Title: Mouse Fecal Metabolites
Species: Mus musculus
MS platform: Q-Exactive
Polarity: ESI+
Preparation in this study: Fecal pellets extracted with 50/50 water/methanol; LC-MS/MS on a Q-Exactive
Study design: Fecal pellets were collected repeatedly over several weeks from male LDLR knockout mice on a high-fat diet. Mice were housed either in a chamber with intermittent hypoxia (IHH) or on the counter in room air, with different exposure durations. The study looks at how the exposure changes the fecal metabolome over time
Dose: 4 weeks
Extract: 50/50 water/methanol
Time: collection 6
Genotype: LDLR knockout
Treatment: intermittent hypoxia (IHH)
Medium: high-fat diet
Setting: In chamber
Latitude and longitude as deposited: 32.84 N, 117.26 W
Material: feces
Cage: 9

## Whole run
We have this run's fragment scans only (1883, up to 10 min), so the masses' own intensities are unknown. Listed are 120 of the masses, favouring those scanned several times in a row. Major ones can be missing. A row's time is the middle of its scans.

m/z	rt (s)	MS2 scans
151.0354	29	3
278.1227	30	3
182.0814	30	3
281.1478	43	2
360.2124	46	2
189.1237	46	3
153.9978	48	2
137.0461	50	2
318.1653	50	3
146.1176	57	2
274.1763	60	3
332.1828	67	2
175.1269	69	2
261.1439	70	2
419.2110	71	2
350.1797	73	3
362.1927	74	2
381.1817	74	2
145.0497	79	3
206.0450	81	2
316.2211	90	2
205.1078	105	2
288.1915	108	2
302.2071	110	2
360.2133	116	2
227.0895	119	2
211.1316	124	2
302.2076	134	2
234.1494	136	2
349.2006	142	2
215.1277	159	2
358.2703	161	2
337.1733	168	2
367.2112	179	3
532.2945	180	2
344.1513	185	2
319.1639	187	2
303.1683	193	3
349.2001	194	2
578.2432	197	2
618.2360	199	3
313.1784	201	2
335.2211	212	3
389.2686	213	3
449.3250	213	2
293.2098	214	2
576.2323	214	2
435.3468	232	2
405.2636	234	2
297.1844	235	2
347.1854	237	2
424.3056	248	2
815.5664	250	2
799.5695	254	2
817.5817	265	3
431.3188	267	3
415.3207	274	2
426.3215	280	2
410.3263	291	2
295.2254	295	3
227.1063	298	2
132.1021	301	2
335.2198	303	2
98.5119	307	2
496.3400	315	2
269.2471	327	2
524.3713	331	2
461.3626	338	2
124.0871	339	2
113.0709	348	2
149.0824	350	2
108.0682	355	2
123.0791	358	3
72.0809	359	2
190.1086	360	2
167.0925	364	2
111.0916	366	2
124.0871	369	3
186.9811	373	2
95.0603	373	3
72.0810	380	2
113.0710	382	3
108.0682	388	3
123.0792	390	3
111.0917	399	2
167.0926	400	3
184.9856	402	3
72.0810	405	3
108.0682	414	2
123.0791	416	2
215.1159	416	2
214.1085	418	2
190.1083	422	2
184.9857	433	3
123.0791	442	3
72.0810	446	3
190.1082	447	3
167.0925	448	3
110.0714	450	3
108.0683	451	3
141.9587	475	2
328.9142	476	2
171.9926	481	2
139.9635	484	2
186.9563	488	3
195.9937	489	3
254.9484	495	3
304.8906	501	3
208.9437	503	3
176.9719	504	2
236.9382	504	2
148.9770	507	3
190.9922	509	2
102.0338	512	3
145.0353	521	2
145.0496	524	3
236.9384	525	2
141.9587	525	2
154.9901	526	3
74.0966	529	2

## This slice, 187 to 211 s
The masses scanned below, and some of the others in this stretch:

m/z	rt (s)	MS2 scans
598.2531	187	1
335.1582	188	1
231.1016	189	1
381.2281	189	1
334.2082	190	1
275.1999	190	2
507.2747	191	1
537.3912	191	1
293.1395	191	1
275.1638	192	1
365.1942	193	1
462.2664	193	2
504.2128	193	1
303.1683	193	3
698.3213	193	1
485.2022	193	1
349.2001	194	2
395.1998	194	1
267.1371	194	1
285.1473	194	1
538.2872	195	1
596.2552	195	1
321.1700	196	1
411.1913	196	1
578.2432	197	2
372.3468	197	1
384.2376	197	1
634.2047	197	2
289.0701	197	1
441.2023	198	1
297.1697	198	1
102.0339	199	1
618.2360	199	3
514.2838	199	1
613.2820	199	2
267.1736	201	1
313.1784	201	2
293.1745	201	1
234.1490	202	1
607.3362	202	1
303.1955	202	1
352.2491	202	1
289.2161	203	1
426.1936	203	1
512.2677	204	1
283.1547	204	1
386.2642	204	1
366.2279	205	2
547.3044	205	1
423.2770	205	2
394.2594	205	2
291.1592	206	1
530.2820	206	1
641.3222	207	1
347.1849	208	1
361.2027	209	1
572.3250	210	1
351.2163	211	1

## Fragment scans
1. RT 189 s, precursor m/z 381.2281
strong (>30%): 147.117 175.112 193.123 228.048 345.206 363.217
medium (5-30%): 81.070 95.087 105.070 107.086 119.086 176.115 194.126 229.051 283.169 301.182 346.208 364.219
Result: Likely formula C21H32O6 ([M+H]+, ion C21H33O6+). (p = 0.75).
Annotated peaks:
81.070 C6H9+
95.087 C7H11+
105.070 C8H9+
107.086 C8H11+
119.086 C9H11+
147.117 C11H15+
175.112 C12H15O+
193.123 C12H17O2+
283.169 C19H23O2+
301.182 C19H25O3+
345.206 C21H29O4+ (2 H2O lost)
363.217 C21H31O5+ (H2O lost)

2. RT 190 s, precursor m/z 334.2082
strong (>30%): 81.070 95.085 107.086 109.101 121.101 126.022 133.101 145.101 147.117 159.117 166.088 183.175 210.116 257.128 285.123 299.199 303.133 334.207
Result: Best ion formula, uncertain: C20H29O4+. The selected precursor is its M+1 isotope peak. (p = 0.84)

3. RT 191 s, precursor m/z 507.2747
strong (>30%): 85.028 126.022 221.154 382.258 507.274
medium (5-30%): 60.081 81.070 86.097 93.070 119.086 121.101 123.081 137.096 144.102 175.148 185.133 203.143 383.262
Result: Likely formula C23H42N2O8S ([M+H]+, ion C23H43N2O8S+). (p = 0.78).
Annotated peaks:
60.081 C3H10N+
81.070 C6H9+
85.028 C4H5O2+
86.097 C5H12N+
93.070 C7H9+
119.086 C9H11+
121.101 C9H13+
123.081 C8H11O+
126.022 C2H8NO3S+
137.096 C9H13O+
144.102 C7H14NO2+
175.148 C13H19+
185.133 C14H17+
203.143 C14H19O+
221.154 C14H21O2+
382.258 C21H36NO5+
507.274 C23H43N2O8S+ (precursor)
Ranked candidates for C23H42N2O8S [M+H]+:
C[N+](C)(C)CC(CC(=O)[O-])OC(=O)CCCCCCCC=CCCCC(=O)NCCS(=O)(=O)O (in silico): 11%
none of these: 89%

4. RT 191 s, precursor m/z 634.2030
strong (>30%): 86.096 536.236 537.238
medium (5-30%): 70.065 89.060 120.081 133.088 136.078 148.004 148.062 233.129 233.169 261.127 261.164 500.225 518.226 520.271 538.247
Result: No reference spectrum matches. No formula scored well. Small ions: 120.081 C8H10N+, 89.060 C4H9O2+, 86.096 C5H12N+, 70.065 C4H8N+. Often a marker: 89.060 (polyethylene glycol unit), 86.096 (leucine or isoleucine immonium), 70.065 (proline immonium); isomers are possible.

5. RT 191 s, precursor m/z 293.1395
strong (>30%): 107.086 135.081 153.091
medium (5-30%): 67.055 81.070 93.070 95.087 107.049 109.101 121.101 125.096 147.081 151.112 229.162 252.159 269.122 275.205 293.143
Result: Likely formula C16H20O5 ([M+H]+, ion C16H21O5+). (p = 0.71).
Annotated peaks:
67.055 C5H7+
81.070 C6H9+
93.070 C7H9+
95.087 C7H11+
107.049 C7H7O+
107.086 C8H11+
109.101 C8H13+
121.101 C9H13+
125.096 C8H13O+
135.081 C9H11O+
147.081 C10H11O+
151.112 C10H15O+
153.091 C9H13O2+

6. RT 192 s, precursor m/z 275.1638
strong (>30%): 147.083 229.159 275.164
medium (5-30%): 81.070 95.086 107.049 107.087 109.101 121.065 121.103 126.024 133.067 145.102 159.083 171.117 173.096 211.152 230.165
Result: The ion is C17H23O3+. (p = 1.00). Class: Prenol lipids.
Annotated peaks:
81.070 C6H9+
95.086 C7H11+
107.049 C7H7O+
107.087 C8H11+
109.101 C8H13+
121.065 C8H9O+
145.102 C11H13+
171.117 C13H15+
173.096 C12H13O+
229.159 C16H21O+ (CH2O2 lost)
230.165 C16H22O+•
275.164 C17H23O3+ (precursor)

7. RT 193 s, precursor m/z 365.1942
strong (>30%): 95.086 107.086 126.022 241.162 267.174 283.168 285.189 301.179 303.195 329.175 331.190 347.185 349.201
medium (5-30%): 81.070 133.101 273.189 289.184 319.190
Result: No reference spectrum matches. No formula scored well. Neutral losses: H2O to 347.185, 2 H2O to 329.175, CH2O2 to 319.190, CH2O2 + H2O to 301.179. Small ions: 133.101 C10H13+, 107.086 C8H11+, 95.086 C7H11+, 81.070 C6H9+.

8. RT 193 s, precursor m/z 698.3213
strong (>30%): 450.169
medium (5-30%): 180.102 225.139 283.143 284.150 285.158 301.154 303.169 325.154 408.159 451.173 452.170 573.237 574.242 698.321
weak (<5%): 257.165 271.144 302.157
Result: Likely formula C35H47N5O8S ([M+H]+, ion C35H48N5O8S+). (p = 0.85). Class: Tetrapyrroles and derivatives.
Annotated peaks:
180.102 C10H14NO2+
257.165 C16H21N2O+
408.159 C19H26N3O5S+
452.170 C25H26NO7+
573.237 C28H37N4O7S+
574.242 C33H36NO8+
698.321 C35H48N5O8S+ (precursor)

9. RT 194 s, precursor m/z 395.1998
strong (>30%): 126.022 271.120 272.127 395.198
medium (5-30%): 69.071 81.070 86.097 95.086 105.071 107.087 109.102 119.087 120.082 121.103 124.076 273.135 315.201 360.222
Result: Best ion formula, uncertain: C23H27N2O4+. (p = 0.81).
Annotated peaks:
69.071 C5H9+
81.070 C6H9+
86.097 C5H12N+
95.086 C7H11+
105.071 C8H9+
107.087 C8H11+
109.102 C8H13+
124.076 C7H10NO+
271.120 C16H17NO3+•
272.127 C16H18NO3+
273.135 C16H19NO3+•
395.198 C23H27N2O4+ (precursor)

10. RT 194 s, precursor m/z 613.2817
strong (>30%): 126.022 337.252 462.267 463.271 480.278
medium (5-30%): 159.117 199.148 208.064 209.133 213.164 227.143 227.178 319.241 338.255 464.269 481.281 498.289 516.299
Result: Tentatively 3-Sulfocholyltaurine, CC(CCC(=O)NCCS(=O)(=O)O)C1CCC2C3C(O)CC4CC(OS(=O)(=O)O)CCC4(C)C3CC(O)C12C or a related isomer (C26H45NO10S2, [M+NH4]+). (p = 0.52). Class: Steroids and steroid derivatives.
Annotated peaks:
126.022 C2H8NO3S+
159.117 C12H15+
199.148 C15H19+
208.064 C7H14NO4S+
213.164 C16H21+
227.143 C16H19O+
227.178 C17H23+
498.289 C23H48NO6S2+
516.299 C26H46NO7S+ (H3NO3S lost)
Ranked candidates for C26H45NO10S2 [M+NH4]+:
3-Sulfocholyltaurine, CC(CCC(=O)NCCS(=O)(=O)O)C1CCC2C3C(O)CC4CC(OS(=O)(=O)O)CCC4(C)C3CC(O)C12C: 28%
CC(CCC(=O)NCCS(=O)(=O)O)C1CCC2C3C(OS(=O)(=O)O)CC4CC(O)CCC4(C)C3CC(O)C12C: 14%
CC(CCC(=O)NCCS(=O)(=O)O)C1CCC2C3C(O)CC4CC(O)CCC4(C)C3CC(OS(=O)(=O)O)C12C (in silico): 3%
none of these: 55%

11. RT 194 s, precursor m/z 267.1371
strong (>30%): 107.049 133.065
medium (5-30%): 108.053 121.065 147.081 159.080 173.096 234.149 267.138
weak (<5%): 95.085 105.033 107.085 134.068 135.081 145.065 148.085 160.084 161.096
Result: Likely formula C18H18O2 ([M+H]+, ion C18H19O2+). (p = 0.78).
Annotated peaks:
107.049 C7H7O+
121.065 C8H9O+
133.065 C9H9O+
147.081 C10H11O+
159.080 C11H11O+
173.096 C12H13O+ (C6H6O lost)
267.138 C18H19O2+ (precursor)
Ranked candidates for C18H18O2 [M+H]+:
4b,5,6,10b,11,12-hexahydrochrysene-2,8-diol, Oc1ccc2c(c1)CCC1c3ccc(O)cc3CCC21: 8%
Oc1ccc2c(c1)CCC1(C2)Cc2ccc(O)cc2C1: 5%
Oc1ccc2c(c1)CC1(CC2)Cc2ccc(O)cc2C1: 4%
none of these: 83%

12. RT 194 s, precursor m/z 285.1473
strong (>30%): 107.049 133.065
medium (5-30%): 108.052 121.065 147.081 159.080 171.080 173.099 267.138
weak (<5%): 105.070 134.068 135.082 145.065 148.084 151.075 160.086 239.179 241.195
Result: C18H22O4, seen as [M+H-H2O]+. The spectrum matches Enterodiol, c1(CC(CO)C(CO)Cc2cccc(O)c2)cccc(O)c1 (MSI level 2).
Annotated peaks:
105.070 C8H9+
107.049 C7H7O+ from *Cc1cccc(O)c1
121.065 C8H9O+
133.065 C9H9O+
145.065 C10H9O+
147.081 C10H11O+
159.080 C11H11O+
267.138 C18H19O2+ (H2O lost)

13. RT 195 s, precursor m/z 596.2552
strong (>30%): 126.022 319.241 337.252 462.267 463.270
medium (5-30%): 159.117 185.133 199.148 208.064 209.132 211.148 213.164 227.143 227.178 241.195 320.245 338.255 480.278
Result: Tentatively 3-Sulfocholyltaurine, CC(CCC(=O)NCCS(=O)(=O)O)C1CCC2C3C(O)CC4CC(OS(=O)(=O)O)CCC4(C)C3CC(O)C12C or a related isomer (C26H45NO10S2, [M+H]+). (p = 0.52). Class: Steroids and steroid derivatives.
Annotated peaks:
126.022 C2H8NO3S+
159.117 C12H15+
185.133 C14H17+
199.148 C15H19+
208.064 C7H14NO4S+
209.132 C16H17+
211.148 C16H19+
213.164 C16H21+
227.143 C16H19O+
227.178 C17H23+
241.195 C18H25+
319.241 C24H31+
337.252 C24H33O+
462.267 C22H40NO9+
Ranked candidates for C26H45NO10S2 [M+H]+:
3-Sulfocholyltaurine, CC(CCC(=O)NCCS(=O)(=O)O)C1CCC2C3C(O)CC4CC(OS(=O)(=O)O)CCC4(C)C3CC(O)C12C: 40%
CC(CCC(=O)NCCS(=O)(=O)O)C1CCC2C3C(OS(=O)(=O)O)CC4CC(O)CCC4(C)C3CC(O)C12C: 13%
CC(CCC(=O)NCCS(=O)(=O)O)C1CCC2C3C(OS(=O)(=O)O)C(O)C4CC(O)CCC4(C)C3CCC12C: 6%
none of these: 41%

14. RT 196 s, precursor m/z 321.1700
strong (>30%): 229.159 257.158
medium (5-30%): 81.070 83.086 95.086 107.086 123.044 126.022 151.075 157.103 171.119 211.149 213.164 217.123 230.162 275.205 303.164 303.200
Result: Likely formula C18H24O5 ([M+H]+, ion C18H25O5+). A better scan would help confirm this. (p = 0.90).
Annotated peaks:
81.070 C6H9+
83.086 C6H11+
95.086 C7H11+
107.086 C8H11+
123.044 C7H7O2+
151.075 C9H11O2+
211.149 C16H19+
213.164 C16H21+
217.123 C14H17O2+
229.159 C16H21O+ (C2H4O4 lost)

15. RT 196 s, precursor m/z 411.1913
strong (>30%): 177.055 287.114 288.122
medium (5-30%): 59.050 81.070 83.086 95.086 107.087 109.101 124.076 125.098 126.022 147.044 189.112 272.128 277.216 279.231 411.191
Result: [M+H]+ of C23H26N2O5; best candidate, uncertain: COc1cc(C=CC(=O)NCCCCNC(=O)C=Cc2ccc(O)cc2)ccc1O. (p = 0.66). Class: Cinnamic acids and derivatives. A better scan would help confirm this.
Annotated peaks:
59.050 C3H7O+
81.070 C6H9+
83.086 C6H11+
95.086 C7H11+
107.087 C8H11+
109.101 C8H13+
124.076 C7H10NO+
147.044 C9H7O2+
177.055 C10H9O3+
189.112 C9H17O4+
272.128 C16H18NO3+
287.114 C16H17NO4+•
288.122 C16H18NO4+
411.191 C23H27N2O5+ (precursor)
Ranked candidates for C23H26N2O5 [M+H]+:
COc1cc(C=CC(=O)NCCCCNC(=O)C=Cc2ccc(O)cc2)ccc1O: 66%
Coumaroyl feruloylputrescine, COc1cc(C=CC(=O)N(CCCCN)C(=O)C=Cc2ccc(O)cc2)ccc1O: 3%
none of these: 31%

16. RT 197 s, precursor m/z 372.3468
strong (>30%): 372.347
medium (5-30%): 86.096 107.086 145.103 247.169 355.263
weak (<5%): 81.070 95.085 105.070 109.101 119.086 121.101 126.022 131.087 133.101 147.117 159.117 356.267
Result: Best ion formula, uncertain: C22H46NO3+. A better scan would help confirm this. (p = 0.87).
Annotated peaks:
81.070 C6H9+
86.096 C5H12N+
95.085 C7H11+
105.070 C8H9+
107.086 C8H11+
109.101 C8H13+
119.086 C9H11+
121.101 C9H13+
133.101 C10H13+
147.117 C11H15+
159.117 C12H15+
372.347 C22H46NO3+ (precursor)

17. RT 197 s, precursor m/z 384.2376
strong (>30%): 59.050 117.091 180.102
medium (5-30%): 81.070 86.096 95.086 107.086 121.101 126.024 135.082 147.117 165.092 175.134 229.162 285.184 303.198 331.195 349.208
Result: Best ion formula, uncertain: C20H34NO6+. (p = 0.70).
Annotated peaks:
59.050 C3H7O+
81.070 C6H9+
95.086 C7H11+
107.086 C8H11+
117.091 C6H13O2+
121.101 C9H13+
147.117 C11H15+
165.092 C10H13O2+
175.134 C9H19O3+
180.102 C10H14NO2+
285.184 C19H25O2+
303.198 C19H27O3+

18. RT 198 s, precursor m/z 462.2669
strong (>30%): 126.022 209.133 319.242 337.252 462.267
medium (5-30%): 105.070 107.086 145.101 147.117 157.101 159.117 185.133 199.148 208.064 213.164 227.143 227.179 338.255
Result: Best ion formula, uncertain: C26H40NO4S+. (p = 0.64).
Annotated peaks:
105.070 C8H9+
107.086 C8H11+
126.022 C2H8NO3S+
145.101 C11H13+
147.117 C11H15+
157.101 C12H13+
159.117 C12H15+
185.133 C14H17+
199.148 C15H19+
208.064 C7H14NO4S+
209.133 C16H17+
213.164 C16H21+
227.143 C16H19O+
227.179 C17H23+
319.242 C24H31+
337.252 C24H33O+
462.267 C26H40NO4S+ (precursor)

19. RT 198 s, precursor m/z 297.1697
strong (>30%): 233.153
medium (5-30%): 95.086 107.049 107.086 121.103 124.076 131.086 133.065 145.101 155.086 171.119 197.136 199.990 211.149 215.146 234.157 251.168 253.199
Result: Likely formula C16H24O5 ([M+H]+, ion C16H25O5+). (p = 0.89).
Annotated peaks:
95.086 C7H11+
107.049 C7H7O+
107.086 C8H11+
131.086 C10H11+
133.065 C9H9O+
145.101 C11H13+
155.086 C12H11+
233.153 C15H21O2+ (CH2O2 + H2O lost)

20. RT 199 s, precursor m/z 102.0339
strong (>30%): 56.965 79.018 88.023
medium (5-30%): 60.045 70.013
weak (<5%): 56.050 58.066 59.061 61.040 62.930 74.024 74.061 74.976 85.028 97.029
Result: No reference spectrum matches. No formula scored well.

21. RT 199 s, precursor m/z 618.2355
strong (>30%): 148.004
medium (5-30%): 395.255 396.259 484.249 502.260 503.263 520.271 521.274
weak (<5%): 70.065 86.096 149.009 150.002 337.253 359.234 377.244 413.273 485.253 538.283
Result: Tentatively 3-Sulfocholyltaurine, CC(CCC(=O)NCCS(=O)(=O)O)C1CCC2C3C(O)CC4CC(OS(=O)(=O)O)CCC4(C)C3CC(O)C12C or a related isomer (C26H45NO10S2, [M+Na]+). (p = 0.52). Class: Steroids and steroid derivatives.
Annotated peaks:
70.065 C4H8N+
86.096 C5H12N+
520.271 C26H43NNaO6S+ (H2O4S lost)
538.283 C26H45NNaO7S+ (SO3 lost)
Ranked candidates for C26H45NO10S2 [M+Na]+:
3-Sulfocholyltaurine, CC(CCC(=O)NCCS(=O)(=O)O)C1CCC2C3C(O)CC4CC(OS(=O)(=O)O)CCC4(C)C3CC(O)C12C: 14%
CC(CCC(=O)NCCS(=O)(=O)O)C1CCC2C3C(OS(=O)(=O)O)CC4CC(O)CCC4(C)C3CC(O)C12C: 9%
CC(CCC(=O)NCCS(=O)(=O)O)C1CCC2C3C(OS(=O)(=O)O)C(O)C4CC(O)CCC4(C)C3CCC12C: 7%
none of these: 70%

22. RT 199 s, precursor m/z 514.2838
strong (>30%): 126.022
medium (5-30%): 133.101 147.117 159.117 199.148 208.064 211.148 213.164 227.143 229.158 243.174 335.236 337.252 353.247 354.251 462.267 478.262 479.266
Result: [M+H]+ of C26H43NO7S; best candidate, uncertain: 7-oxo-taurodeoxycholate, CC(CCC(=O)NCCS(=O)(=O)O)C1CCC2C3C(=O)CC4CC(O)CCC4(C)C3CC(O)C12C. (p = 0.50).
Annotated peaks:
126.022 C2H8NO3S+
133.101 C10H13+
147.117 C11H15+
159.117 C12H15+
199.148 C15H19+
208.064 C7H14NO4S+
211.148 C16H19+
213.164 C16H21+
227.143 C16H19O+
229.158 C16H21O+
243.174 C17H23O+
335.236 C24H31O+
337.252 C24H33O+
353.247 C24H33O2+
478.262 C26H40NO5S+ (2 H2O lost)
Ranked candidates for C26H43NO7S [M+H]+:
7-oxo-taurodeoxycholate, CC(CCC(=O)NCCS(=O)(=O)O)C1CCC2C3C(=O)CC4CC(O)CCC4(C)C3CC(O)C12C: 50%
none of these: 50%

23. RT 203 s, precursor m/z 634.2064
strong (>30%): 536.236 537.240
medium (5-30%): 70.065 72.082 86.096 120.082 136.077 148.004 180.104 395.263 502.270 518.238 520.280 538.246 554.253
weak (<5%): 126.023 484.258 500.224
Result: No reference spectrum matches. No formula scored well. Small ions: 120.082 C8H10N+, 86.096 C5H12N+, 72.082 C4H10N+, 70.065 C4H8N+. Often a marker: 86.096 (leucine or isoleucine immonium); isomers are possible.

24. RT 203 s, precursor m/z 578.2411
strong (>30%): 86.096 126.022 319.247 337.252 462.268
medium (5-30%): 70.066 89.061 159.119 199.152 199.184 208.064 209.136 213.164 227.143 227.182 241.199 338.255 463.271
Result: Tentatively 3-Sulfocholyltaurine, CC(CCC(=O)NCCS(=O)(=O)O)C1CCC2C3C(O)CC4CC(OS(=O)(=O)O)CCC4(C)C3CC(O)C12C or a related isomer (C26H45NO10S2, [M+H-H2O]+). (p = 0.52). Class: Steroids and steroid derivatives.
Annotated peaks:
70.066 C4H8N+
86.096 C5H12N+
89.061 C4H9O2+
126.022 C2H8NO3S+
199.152 C12H23S+
208.064 C7H14NO4S+
209.136 C13H21S+
213.164 C16H21+
227.143 C16H19O+
227.182 C14H27S+
241.199 C15H29S+
337.252 C24H33O+
Ranked candidates:
3-Sulfocholyltaurine, CC(CCC(=O)NCCS(=O)(=O)O)C1CCC2C3C(O)CC4CC(OS(=O)(=O)O)CCC4(C)C3CC(O)C12C as [M+H-H2O]+: 20%
CC(CCC(=O)NCCS(=O)(=O)O)C1CCC2C3C(OS(=O)(=O)O)CC4CC(O)CCC4(C)C3CC(O)C12C as [M+H-H2O]+: 7%
CC(CCC(=O)NCCS(=O)(=O)O)C1CCC2C3C(O)C=C4CC(OS(=O)(=O)O)CCC4(C)C3CCC12C as [M+H]+: 6%
none of these: 67%

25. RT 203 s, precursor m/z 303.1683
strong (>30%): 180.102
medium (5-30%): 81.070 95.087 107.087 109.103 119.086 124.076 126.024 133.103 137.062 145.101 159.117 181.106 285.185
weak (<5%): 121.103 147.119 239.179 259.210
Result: Best ion formula, uncertain: C17H23N2O3+. A better scan would help confirm this. (p = 0.70).
Annotated peaks:
81.070 C6H9+
95.087 C7H11+
119.086 C9H11+
124.076 C7H10NO+
145.101 C11H13+
159.117 C12H15+
180.102 C10H14NO2+

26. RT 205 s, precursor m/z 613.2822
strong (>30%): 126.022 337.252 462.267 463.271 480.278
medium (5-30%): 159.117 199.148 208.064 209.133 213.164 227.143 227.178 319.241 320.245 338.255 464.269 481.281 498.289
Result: Tentatively 3-Sulfocholyltaurine, CC(CCC(=O)NCCS(=O)(=O)O)C1CCC2C3C(O)CC4CC(OS(=O)(=O)O)CCC4(C)C3CC(O)C12C or a related isomer (C26H45NO10S2, [M+NH4]+). (p = 0.52). Class: Steroids and steroid derivatives.
Annotated peaks:
126.022 C2H8NO3S+
159.117 C12H15+
199.148 C15H19+
208.064 C7H14NO4S+
213.164 C16H21+
227.143 C16H19O+
227.178 C17H23+
464.269 C22H42NO7S+
498.289 C23H48NO6S2+
Ranked candidates for C26H45NO10S2 [M+NH4]+:
3-Sulfocholyltaurine, CC(CCC(=O)NCCS(=O)(=O)O)C1CCC2C3C(O)CC4CC(OS(=O)(=O)O)CCC4(C)C3CC(O)C12C: 28%
CC(CCC(=O)NCCS(=O)(=O)O)C1CCC2C3C(OS(=O)(=O)O)CC4CC(O)CCC4(C)C3CC(O)C12C: 14%
CC(CCC(=O)NCCS(=O)(=O)O)C1CCC2C3C(O)CC4CC(O)CCC4(C)C3CC(OS(=O)(=O)O)C12C (in silico): 3%
none of these: 55%

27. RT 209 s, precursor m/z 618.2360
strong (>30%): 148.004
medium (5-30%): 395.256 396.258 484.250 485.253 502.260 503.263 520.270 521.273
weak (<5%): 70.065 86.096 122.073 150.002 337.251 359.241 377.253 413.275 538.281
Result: Tentatively 3-Sulfocholyltaurine, CC(CCC(=O)NCCS(=O)(=O)O)C1CCC2C3C(O)CC4CC(OS(=O)(=O)O)CCC4(C)C3CC(O)C12C or a related isomer (C26H45NO10S2, [M+Na]+). (p = 0.52). Class: Steroids and steroid derivatives.
Annotated peaks:
70.065 C4H8N+
86.096 C5H12N+
520.270 C26H43NNaO6S+ (H2O4S lost)
538.281 C26H45NNaO7S+ (SO3 lost)
Ranked candidates for C26H45NO10S2 [M+Na]+:
3-Sulfocholyltaurine, CC(CCC(=O)NCCS(=O)(=O)O)C1CCC2C3C(O)CC4CC(OS(=O)(=O)O)CCC4(C)C3CC(O)C12C: 14%
CC(CCC(=O)NCCS(=O)(=O)O)C1CCC2C3C(OS(=O)(=O)O)CC4CC(O)CCC4(C)C3CC(O)C12C: 9%
CC(CCC(=O)NCCS(=O)(=O)O)C1CCC2C3C(OS(=O)(=O)O)C(O)C4CC(O)CCC4(C)C3CCC12C: 7%
none of these: 70%

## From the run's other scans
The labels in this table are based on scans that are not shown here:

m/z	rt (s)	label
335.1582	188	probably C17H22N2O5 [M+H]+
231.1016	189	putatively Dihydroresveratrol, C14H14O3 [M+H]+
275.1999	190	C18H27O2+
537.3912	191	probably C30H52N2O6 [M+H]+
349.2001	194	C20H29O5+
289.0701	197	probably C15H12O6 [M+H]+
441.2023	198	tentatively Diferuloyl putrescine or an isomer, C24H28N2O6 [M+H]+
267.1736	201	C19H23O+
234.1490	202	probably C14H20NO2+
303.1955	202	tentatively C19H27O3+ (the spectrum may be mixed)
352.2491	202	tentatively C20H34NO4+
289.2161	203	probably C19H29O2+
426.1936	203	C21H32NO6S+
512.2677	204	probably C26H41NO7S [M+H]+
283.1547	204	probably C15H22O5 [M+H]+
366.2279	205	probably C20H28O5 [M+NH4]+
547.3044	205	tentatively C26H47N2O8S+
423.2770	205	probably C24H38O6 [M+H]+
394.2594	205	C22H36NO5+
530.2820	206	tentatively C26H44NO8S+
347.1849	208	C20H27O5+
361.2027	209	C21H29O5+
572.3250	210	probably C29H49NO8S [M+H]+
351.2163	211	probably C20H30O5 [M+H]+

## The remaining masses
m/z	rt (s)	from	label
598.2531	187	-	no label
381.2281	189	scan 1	probably C21H32O6 [M+H]+
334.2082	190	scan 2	perhaps an isotope peak of C20H29O4+
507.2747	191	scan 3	probably C23H42N2O8S [M+H]+
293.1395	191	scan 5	probably C16H20O5 [M+H]+
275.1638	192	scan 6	C17H23O3+
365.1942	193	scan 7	no label
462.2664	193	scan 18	tentatively C26H40NO4S+
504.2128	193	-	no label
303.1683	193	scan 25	tentatively C17H23N2O3+
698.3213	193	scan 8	probably C35H47N5O8S [M+H]+
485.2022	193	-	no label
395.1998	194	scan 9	tentatively C23H27N2O4+
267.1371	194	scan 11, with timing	probably [M+H-2H2O]+ of the molecule that gives 285.1473 (putatively Enterodiol)
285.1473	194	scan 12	putatively Enterodiol, C18H22O4 [M+H-H2O]+
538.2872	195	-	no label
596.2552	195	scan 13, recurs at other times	tentatively 3-Sulfocholyltaurine or an isomer, C26H45NO10S2 [M+H]+ (perhaps background, or a peak's tail)
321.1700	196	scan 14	probably C18H24O5 [M+H]+
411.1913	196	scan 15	tentatively COc1cc(C=CC(=O)NCCCCNC(=O)C=Cc2ccc(O)cc2)ccc1O, C23H26N2O5 [M+H]+
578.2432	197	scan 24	tentatively 3-Sulfocholyltaurine or an isomer, C26H45NO10S2 [M+H-H2O]+
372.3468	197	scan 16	tentatively C22H46NO3+
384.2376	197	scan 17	tentatively C20H34NO6+
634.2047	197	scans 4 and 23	no label
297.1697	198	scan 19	probably C16H24O5 [M+H]+
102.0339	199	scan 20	no label
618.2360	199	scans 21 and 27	tentatively 3-Sulfocholyltaurine or an isomer, C26H45NO10S2 [M+Na]+
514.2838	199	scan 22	tentatively 7-oxo-taurodeoxycholate, C26H43NO7S [M+H]+
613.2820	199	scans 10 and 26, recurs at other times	tentatively 3-Sulfocholyltaurine or an isomer, C26H45NO10S2 [M+NH4]+ (perhaps background, or a peak's tail)
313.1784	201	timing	probably [M+H-2H2O]+ of the molecule that gives 366.2279 (C20H28O5)
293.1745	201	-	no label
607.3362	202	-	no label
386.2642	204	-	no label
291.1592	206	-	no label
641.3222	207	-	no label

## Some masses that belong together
- At 194 s, 2 masses probably come from one molecule, putatively Enterodiol (C18H22O4): 285.1473 [M+H-H2O]+ and 267.1371 [M+H-2H2O]+.
- At 205 s, 2 masses probably come from one molecule, C20H28O5: 366.2279 [M+NH4]+ and 313.1784 [M+H-2H2O]+.